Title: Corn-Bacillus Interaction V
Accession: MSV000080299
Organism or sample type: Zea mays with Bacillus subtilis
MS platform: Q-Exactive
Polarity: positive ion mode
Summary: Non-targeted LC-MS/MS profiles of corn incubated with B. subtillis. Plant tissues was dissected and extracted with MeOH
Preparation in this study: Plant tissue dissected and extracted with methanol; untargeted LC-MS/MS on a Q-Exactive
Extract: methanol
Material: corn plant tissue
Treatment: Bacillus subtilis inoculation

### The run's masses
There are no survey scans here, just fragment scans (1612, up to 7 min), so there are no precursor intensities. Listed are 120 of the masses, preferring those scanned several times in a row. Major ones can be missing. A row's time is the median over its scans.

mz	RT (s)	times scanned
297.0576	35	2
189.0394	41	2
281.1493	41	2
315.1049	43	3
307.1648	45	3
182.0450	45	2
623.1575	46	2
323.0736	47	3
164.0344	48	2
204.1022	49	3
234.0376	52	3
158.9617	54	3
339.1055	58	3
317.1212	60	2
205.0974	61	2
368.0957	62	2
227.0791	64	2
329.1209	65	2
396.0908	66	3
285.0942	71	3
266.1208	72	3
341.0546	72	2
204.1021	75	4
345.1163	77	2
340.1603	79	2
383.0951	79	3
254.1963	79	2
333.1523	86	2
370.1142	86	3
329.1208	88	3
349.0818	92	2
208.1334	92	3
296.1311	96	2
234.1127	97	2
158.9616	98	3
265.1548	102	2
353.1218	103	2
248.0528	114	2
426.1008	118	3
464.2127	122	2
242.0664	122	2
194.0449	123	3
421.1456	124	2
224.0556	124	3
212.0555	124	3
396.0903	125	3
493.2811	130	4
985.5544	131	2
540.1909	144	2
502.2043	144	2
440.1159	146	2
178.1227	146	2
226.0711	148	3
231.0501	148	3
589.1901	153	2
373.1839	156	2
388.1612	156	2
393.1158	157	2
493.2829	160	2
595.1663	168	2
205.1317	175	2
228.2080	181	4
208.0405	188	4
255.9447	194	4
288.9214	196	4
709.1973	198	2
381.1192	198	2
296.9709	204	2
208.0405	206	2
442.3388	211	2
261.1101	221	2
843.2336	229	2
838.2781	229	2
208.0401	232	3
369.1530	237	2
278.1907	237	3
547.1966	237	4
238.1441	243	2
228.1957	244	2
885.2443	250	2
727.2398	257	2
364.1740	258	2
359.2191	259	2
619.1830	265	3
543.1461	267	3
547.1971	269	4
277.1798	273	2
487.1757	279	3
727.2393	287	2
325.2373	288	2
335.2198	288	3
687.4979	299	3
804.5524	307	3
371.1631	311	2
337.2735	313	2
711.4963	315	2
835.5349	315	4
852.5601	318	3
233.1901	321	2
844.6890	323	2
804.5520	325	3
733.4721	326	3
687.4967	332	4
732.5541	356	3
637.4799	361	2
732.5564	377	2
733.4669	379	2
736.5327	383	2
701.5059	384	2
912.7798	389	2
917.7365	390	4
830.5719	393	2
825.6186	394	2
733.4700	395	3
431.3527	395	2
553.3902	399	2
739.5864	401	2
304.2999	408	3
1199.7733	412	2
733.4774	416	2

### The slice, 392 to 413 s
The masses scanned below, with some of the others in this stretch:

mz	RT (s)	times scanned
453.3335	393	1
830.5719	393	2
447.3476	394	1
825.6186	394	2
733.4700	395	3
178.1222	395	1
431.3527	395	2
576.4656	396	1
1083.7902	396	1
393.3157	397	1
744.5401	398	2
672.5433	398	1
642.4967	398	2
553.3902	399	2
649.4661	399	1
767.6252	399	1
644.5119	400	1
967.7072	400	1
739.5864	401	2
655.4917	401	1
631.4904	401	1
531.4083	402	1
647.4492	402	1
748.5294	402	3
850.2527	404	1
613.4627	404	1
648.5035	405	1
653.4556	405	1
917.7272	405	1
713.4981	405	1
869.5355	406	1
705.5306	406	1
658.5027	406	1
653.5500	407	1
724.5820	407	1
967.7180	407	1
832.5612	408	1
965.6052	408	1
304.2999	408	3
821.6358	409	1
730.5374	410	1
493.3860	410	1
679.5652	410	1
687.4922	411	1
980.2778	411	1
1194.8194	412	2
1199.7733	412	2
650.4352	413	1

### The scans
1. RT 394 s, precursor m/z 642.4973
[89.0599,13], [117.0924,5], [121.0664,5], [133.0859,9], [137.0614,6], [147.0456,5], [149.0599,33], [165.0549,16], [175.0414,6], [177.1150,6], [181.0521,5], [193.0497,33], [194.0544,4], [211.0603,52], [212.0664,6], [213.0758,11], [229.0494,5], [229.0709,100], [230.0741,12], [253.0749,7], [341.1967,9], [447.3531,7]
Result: Ion formula probably C36H68NO8+. Confidence 0.67.
Candidates for C36H64O8 [M+NH4]+, with the chance of each: CC(C)CCCCCCCCCCOC(=O)C1CC(C(=O)O)C(C(=O)O)CC1C(=O)OCCCCCCCCCCC(C)C (0.11) | other (0.89)

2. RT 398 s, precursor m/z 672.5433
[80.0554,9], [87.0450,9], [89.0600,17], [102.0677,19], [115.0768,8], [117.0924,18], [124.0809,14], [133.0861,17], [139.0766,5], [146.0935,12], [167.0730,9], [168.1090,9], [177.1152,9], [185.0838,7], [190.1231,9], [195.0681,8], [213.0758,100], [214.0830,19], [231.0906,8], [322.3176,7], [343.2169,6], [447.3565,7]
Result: Ion formula probably C38H74NO8+. This spectrum alone may not be enough to confirm it. Confidence 0.54.
Candidates for C38H70O8 [M+NH4]+, with the chance of each: CCCCCCCCCCCCCCCCCCc1ccc(OCCOCCOCCOCCOCCOCCOCCO)cc1 (0.10) | other (0.90)

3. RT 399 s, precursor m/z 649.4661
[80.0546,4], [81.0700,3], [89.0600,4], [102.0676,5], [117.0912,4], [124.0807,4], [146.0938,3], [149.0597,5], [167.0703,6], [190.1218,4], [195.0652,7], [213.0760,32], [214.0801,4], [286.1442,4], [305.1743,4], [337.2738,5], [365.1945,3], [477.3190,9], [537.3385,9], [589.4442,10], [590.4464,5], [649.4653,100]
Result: Losses from the precursor: C2H4O2 to 589.4442. Likely formula C36H66O8 ([M+Na]+, ion C36H66NaO8+). Confidence 0.84. Likely class: Carboxylic acids and derivatives. A better scan would help confirm this.

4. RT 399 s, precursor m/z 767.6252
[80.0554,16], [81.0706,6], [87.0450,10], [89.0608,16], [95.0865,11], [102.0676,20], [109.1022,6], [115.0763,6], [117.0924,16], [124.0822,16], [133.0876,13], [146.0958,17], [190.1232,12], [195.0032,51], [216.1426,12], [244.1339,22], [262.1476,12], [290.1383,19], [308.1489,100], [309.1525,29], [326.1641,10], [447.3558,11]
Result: Low-mass fragments fit 146.0958 C10H12N+, 109.1022 C8H13+, 95.0865 C7H11+, 87.0450 C4H7O2+, 81.0706 C6H9+.

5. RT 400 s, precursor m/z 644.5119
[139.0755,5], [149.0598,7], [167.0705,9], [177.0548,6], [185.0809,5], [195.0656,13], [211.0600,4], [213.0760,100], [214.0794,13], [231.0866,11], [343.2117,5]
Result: Elutes with scan 3, and the two masses fit one molecule, C36H66O8, as [M+Na]+ there and [M+NH4]+ here. The ion is then C36H70NO8+.

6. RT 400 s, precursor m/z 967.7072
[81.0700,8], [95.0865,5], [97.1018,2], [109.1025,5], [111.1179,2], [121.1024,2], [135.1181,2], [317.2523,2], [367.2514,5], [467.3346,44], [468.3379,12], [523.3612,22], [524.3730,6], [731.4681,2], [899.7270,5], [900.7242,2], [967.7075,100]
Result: Low-mass fragments fit 95.0865 C7H11+, 81.0700 C6H9+.

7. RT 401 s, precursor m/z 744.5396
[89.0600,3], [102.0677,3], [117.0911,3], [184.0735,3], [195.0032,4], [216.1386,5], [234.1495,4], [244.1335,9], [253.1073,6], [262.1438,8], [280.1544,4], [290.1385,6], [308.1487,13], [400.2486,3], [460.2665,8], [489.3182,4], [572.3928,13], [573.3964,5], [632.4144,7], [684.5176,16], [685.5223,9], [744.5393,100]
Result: Losses from the precursor: C2H4O2 to 684.5176. Low-mass fragments fit 89.0600 C4H9O2+. Often a marker: 89.0600 (polyethylene glycol unit); isomers are possible.

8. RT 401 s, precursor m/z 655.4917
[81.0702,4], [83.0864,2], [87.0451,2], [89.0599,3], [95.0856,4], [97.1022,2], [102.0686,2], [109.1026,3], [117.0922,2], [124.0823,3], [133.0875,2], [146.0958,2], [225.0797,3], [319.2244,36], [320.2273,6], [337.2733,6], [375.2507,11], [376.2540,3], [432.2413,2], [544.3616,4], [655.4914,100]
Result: Likely formula C39H68O6 ([M+Na]+, ion C39H68NaO6+). Confidence 0.71.

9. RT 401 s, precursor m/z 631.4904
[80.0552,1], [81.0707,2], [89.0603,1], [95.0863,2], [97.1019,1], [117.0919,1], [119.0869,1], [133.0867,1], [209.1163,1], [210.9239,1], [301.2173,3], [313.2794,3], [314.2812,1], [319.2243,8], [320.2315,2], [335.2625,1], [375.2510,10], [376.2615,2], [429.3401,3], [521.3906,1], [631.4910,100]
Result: Ion formula probably C37H68NaO6+.

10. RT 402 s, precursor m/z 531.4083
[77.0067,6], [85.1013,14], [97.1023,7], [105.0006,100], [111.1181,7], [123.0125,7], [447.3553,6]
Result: Likely formula C30H58O5S ([M+H]+, ion C30H59O5S+). Confidence 0.92. Likely class: Carboxylic acids and derivatives. A better scan would help confirm this.
Candidates for C30H58O5S [M+H]+, with the chance of each: Didodecyl 3,3'-sulphinylbispropionate, CCCCCCCCCCCCOC(=O)CC[S+]([O-])CCC(=O)OCCCCCCCCCCCC (0.21) | CCCCCCCCCCCCOC(=O)CCSCCC(=O)OCCCCCCCCCCCCO (in silico) (0.07) | CCCCCCCCCCCCOC(=O)CCSCC(O)C(=O)OCCCCCCCCCCCC (0.04) | CCCCCCCCCCCCOC(=O)CCSCCC(=O)OCCCCCCC(O)CCCCC (0.04) | other (0.64)

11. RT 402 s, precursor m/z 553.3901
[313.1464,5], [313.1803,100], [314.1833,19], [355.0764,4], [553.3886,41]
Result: Comes out with scan 10, and the two masses fit one molecule, C30H58O5S, as [M+H]+ there and [M+Na]+ here. That would make the ion C30H58NaO5S+.
Candidates for C30H58O5S [M+Na]+, with the chance of each: Didodecyl 3,3'-sulphinylbispropionate, CCCCCCCCCCCCOC(=O)CC[S+]([O-])CCC(=O)OCCCCCCCCCCCC (0.37) | other (0.63)

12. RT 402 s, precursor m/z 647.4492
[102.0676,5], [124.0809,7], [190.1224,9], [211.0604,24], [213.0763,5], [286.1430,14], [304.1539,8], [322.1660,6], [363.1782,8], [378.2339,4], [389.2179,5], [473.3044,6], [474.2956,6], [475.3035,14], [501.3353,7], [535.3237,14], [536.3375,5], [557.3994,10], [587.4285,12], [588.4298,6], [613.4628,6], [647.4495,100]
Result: Losses from the precursor: C2H4O2 to 587.4285. Ion formula C36H64NaO8+; adduct and structure open. A better scan would help confirm this.

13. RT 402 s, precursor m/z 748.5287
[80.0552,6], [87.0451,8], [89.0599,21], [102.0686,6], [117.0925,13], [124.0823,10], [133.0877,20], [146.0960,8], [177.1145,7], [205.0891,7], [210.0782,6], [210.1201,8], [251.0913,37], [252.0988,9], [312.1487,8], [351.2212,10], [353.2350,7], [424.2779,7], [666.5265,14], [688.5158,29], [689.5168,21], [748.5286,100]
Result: Low-mass fragments fit 146.0960 C10H12N+, 89.0599 C4H9O2+, 87.0451 C4H7O2+. Often a marker: 89.0599 (polyethylene glycol unit); isomers are possible.

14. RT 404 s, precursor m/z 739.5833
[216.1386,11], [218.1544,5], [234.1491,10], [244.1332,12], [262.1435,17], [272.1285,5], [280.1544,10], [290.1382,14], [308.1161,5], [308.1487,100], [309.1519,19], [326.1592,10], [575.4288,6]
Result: Formula candidates: C42H79N2O8+ 0.21.

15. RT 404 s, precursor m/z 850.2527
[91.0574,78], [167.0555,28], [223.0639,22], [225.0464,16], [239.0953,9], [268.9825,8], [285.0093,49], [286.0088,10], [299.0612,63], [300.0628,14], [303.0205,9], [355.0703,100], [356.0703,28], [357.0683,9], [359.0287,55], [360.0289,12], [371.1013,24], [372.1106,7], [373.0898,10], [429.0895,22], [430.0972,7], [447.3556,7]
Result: Reads as siloxane background ion. Confidence 0.95.

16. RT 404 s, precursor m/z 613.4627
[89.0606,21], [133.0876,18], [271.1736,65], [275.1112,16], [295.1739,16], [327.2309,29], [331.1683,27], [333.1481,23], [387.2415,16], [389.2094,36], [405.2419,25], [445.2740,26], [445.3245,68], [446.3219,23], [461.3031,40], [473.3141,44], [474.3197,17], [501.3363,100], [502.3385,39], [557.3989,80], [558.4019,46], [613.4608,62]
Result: Losses from the precursor: C4H8 to 557.3989. Low-mass fragments fit 89.0606 C4H9O2+. Often a marker: 89.0606 (polyethylene glycol unit); isomers are possible.

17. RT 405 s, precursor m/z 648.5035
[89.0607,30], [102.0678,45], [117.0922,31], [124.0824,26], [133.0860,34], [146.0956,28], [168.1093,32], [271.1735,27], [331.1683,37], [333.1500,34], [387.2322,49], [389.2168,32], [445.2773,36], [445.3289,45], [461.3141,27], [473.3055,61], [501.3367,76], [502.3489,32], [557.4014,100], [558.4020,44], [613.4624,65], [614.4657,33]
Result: Unknown.

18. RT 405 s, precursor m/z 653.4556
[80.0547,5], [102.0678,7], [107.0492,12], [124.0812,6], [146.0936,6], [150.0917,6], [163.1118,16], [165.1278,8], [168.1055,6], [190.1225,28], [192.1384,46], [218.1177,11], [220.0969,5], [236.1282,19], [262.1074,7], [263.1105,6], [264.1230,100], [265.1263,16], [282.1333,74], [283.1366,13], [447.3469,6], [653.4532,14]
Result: Low-mass fragments fit 165.1278 C11H17O+, 150.0917 C9H12NO+.

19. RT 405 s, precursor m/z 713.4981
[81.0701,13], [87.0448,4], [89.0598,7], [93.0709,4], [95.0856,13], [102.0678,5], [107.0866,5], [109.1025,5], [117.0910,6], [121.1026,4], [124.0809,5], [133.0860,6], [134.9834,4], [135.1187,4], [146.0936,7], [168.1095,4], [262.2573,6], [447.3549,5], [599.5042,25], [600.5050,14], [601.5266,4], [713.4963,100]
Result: Low-mass fragments fit 95.0856 C7H11+, 89.0598 C4H9O2+, 87.0448 C4H7O2+, 81.0701 C6H9+. Often a marker: 89.0598 (polyethylene glycol unit); isomers are possible.

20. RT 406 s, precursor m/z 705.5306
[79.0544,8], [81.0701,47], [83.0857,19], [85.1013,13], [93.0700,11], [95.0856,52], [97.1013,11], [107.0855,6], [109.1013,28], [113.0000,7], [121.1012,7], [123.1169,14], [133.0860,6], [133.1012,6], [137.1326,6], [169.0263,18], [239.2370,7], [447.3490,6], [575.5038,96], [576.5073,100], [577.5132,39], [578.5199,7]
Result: Ion formula C38H75NO8P+; adduct and structure open. Confidence 0.96. Likely class: Glycerophospholipids. What was isolated is the M+1 isotope of that ion.

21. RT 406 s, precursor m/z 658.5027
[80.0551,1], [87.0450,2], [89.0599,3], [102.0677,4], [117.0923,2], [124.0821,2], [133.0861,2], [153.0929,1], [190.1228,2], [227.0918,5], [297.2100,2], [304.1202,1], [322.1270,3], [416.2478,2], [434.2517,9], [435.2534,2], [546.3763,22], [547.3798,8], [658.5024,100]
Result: Low-mass fragments fit 89.0599 C4H9O2+, 87.0450 C4H7O2+.

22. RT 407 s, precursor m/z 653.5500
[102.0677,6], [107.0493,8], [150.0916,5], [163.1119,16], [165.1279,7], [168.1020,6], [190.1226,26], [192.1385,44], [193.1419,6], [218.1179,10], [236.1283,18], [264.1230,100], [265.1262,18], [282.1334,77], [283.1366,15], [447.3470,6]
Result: Low-mass fragments fit 165.1279 C11H17O+, 150.0916 C9H12NO+.

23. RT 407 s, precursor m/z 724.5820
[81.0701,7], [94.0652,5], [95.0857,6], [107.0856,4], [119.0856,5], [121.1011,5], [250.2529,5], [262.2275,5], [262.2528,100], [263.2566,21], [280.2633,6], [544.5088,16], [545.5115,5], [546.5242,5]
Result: Low-mass fragments fit 95.0857 C7H11+, 94.0652 C6H8N+, 81.0701 C6H9+.

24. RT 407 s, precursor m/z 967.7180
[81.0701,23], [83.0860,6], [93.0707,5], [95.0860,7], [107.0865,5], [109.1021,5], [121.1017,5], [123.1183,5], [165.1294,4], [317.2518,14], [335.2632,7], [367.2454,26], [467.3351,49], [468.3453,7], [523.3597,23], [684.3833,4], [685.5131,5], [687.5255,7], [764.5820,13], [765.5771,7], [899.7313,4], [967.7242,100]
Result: Low-mass fragments fit 109.1021 C8H13+, 95.0860 C7H11+, 93.0707 C7H9+, 83.0860 C6H11+, 81.0701 C6H9+.

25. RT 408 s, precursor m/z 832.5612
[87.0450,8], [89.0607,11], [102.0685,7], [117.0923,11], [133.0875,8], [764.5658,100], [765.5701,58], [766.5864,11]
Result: Low-mass fragments fit 89.0607 C4H9O2+, 87.0450 C4H7O2+.

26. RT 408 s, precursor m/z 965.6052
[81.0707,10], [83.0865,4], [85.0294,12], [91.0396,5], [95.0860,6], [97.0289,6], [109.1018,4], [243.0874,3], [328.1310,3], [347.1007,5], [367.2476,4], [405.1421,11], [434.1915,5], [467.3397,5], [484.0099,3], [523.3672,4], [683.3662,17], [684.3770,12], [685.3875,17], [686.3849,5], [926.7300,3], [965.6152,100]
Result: Ion formula probably C51H91NaO13P+. A better scan would help confirm this. Confidence 0.72.

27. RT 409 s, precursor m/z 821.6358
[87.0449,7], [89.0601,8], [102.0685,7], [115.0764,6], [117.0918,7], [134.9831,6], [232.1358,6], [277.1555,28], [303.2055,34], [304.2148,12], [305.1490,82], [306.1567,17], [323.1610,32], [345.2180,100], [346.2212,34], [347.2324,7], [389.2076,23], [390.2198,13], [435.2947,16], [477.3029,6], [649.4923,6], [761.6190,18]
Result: Low-mass fragments fit 117.0918 C6H13O2+, 89.0601 C4H9O2+, 87.0449 C4H7O2+.

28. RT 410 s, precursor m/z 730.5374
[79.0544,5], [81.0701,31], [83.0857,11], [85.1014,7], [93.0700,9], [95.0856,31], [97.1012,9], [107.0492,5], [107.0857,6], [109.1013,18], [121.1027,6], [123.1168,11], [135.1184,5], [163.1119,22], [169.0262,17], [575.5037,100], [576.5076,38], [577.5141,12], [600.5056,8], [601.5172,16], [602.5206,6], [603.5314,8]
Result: Ion formula C40H77NO8P+; adduct and structure open. Confidence 0.93. Likely class: Glycerophospholipids. A better scan would help confirm this.

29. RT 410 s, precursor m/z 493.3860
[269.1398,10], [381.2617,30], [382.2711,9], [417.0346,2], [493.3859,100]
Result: Likely formula C28H54O5 ([M+Na]+, ion C28H54NaO5+). Confidence 0.84.
Candidates for C28H54O5 [M+Na]+, with the chance of each: 2-ethylhexyl 6-[6-(2-ethylhexoxy)-6-oxohexoxy]hexanoate, CCCCC(CC)COC(=O)CCCCCOCCCCCC(=O)OCC(CC)CCCC (0.21) | CCCCC(CC)COC(=O)CC(OCC(CC)CCCC)C(=O)OCC(CC)CCCC (in silico) (0.03) | other (0.76)

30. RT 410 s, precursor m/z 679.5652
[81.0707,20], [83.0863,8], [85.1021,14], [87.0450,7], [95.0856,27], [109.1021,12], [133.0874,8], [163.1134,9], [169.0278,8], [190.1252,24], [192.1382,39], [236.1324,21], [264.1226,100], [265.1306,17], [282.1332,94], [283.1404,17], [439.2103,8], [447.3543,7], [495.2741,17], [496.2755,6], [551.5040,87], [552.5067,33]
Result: Low-mass fragments fit 109.1021 C8H13+, 95.0856 C7H11+, 85.1021 C6H13+, 83.0863 C6H11+, 81.0707 C6H9+.

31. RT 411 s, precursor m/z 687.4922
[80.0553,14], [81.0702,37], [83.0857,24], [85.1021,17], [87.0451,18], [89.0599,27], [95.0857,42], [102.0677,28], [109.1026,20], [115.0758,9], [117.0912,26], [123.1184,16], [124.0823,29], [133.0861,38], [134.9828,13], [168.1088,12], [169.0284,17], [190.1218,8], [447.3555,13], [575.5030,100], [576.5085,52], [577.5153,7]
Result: Likely formula C38H71O8P ([M+H]+, ion C38H72O8P+). Confidence 0.84. Likely class: Glycerophospholipids.
Candidates for C38H71O8P [M+H]+, with the chance of each: CCCCCC=CCC=CCCCCCCCC(=O)OC(COC(=O)CCCCCCCCCCCCCCC)COP(=O)(O)OC (0.21) | CCCCCCCC=CCCCCCCCC(=O)OCC(COP(=O)(O)OC)OC(=O)CCCCCCCC=CCCCCCCC (0.05) | other (0.74)

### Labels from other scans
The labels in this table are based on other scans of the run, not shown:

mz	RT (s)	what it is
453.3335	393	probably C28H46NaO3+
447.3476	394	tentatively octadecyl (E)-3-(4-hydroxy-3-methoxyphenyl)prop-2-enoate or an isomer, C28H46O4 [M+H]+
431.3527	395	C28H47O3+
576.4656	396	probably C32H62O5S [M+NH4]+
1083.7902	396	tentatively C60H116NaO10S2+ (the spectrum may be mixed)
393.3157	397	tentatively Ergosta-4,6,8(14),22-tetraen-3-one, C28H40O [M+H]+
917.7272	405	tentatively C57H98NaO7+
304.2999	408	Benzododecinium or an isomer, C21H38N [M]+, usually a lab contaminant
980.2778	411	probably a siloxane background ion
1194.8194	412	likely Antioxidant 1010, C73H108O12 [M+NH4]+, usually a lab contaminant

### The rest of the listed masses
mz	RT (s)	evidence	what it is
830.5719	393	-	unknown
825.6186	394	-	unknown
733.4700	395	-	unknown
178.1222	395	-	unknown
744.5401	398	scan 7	unknown
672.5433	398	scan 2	tentatively C38H74NO8+
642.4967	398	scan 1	tentatively C36H68NO8+
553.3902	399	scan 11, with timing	probably [M+Na]+ of the molecule that gives 531.4083 (C30H58O5S)
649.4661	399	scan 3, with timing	probably [M+Na]+ of the molecule that gives 644.5119 (C36H66O8)
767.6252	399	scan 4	unknown
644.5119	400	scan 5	probably C36H66O8 [M+NH4]+
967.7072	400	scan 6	unknown
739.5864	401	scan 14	unknown
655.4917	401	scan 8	probably C39H68O6 [M+Na]+
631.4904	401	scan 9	tentatively C37H68NaO6+
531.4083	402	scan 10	probably C30H58O5S [M+H]+
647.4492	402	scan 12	probably C36H64NaO8+
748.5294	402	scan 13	unknown
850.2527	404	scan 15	probably a siloxane background ion
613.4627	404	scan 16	unknown
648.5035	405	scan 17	unknown
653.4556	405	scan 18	unknown
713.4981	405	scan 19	unknown
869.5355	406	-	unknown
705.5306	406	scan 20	perhaps an isotope peak of C38H75NO8P+
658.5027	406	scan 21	unknown
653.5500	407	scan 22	unknown
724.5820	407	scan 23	unknown
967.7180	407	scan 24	unknown
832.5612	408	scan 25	unknown
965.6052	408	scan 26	tentatively C51H91NaO13P+
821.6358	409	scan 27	unknown
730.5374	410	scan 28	probably C40H77NO8P+
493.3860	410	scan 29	probably C28H54O5 [M+Na]+
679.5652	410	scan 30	unknown
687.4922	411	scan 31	probably C38H71O8P [M+H]+
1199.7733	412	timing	probably [M+Na]+ of the molecule that gives 1194.8194 (likely Antioxidant 1010), usually a lab contaminant
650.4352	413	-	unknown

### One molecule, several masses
- At 400 s, 2 masses probably come from one molecule, C36H66O8: 644.5119 [M+NH4]+ and 649.4661 [M+Na]+.
- At 402 s, 2 masses probably come from one molecule, C30H58O5S: 531.4083 [M+H]+ and 553.3902 [M+Na]+.
- At 412 s, 2 masses probably come from one molecule, likely Antioxidant 1010 (C73H108O12), usually a lab contaminant: 1194.8194 [M+NH4]+ and 1199.7733 [M+Na]+.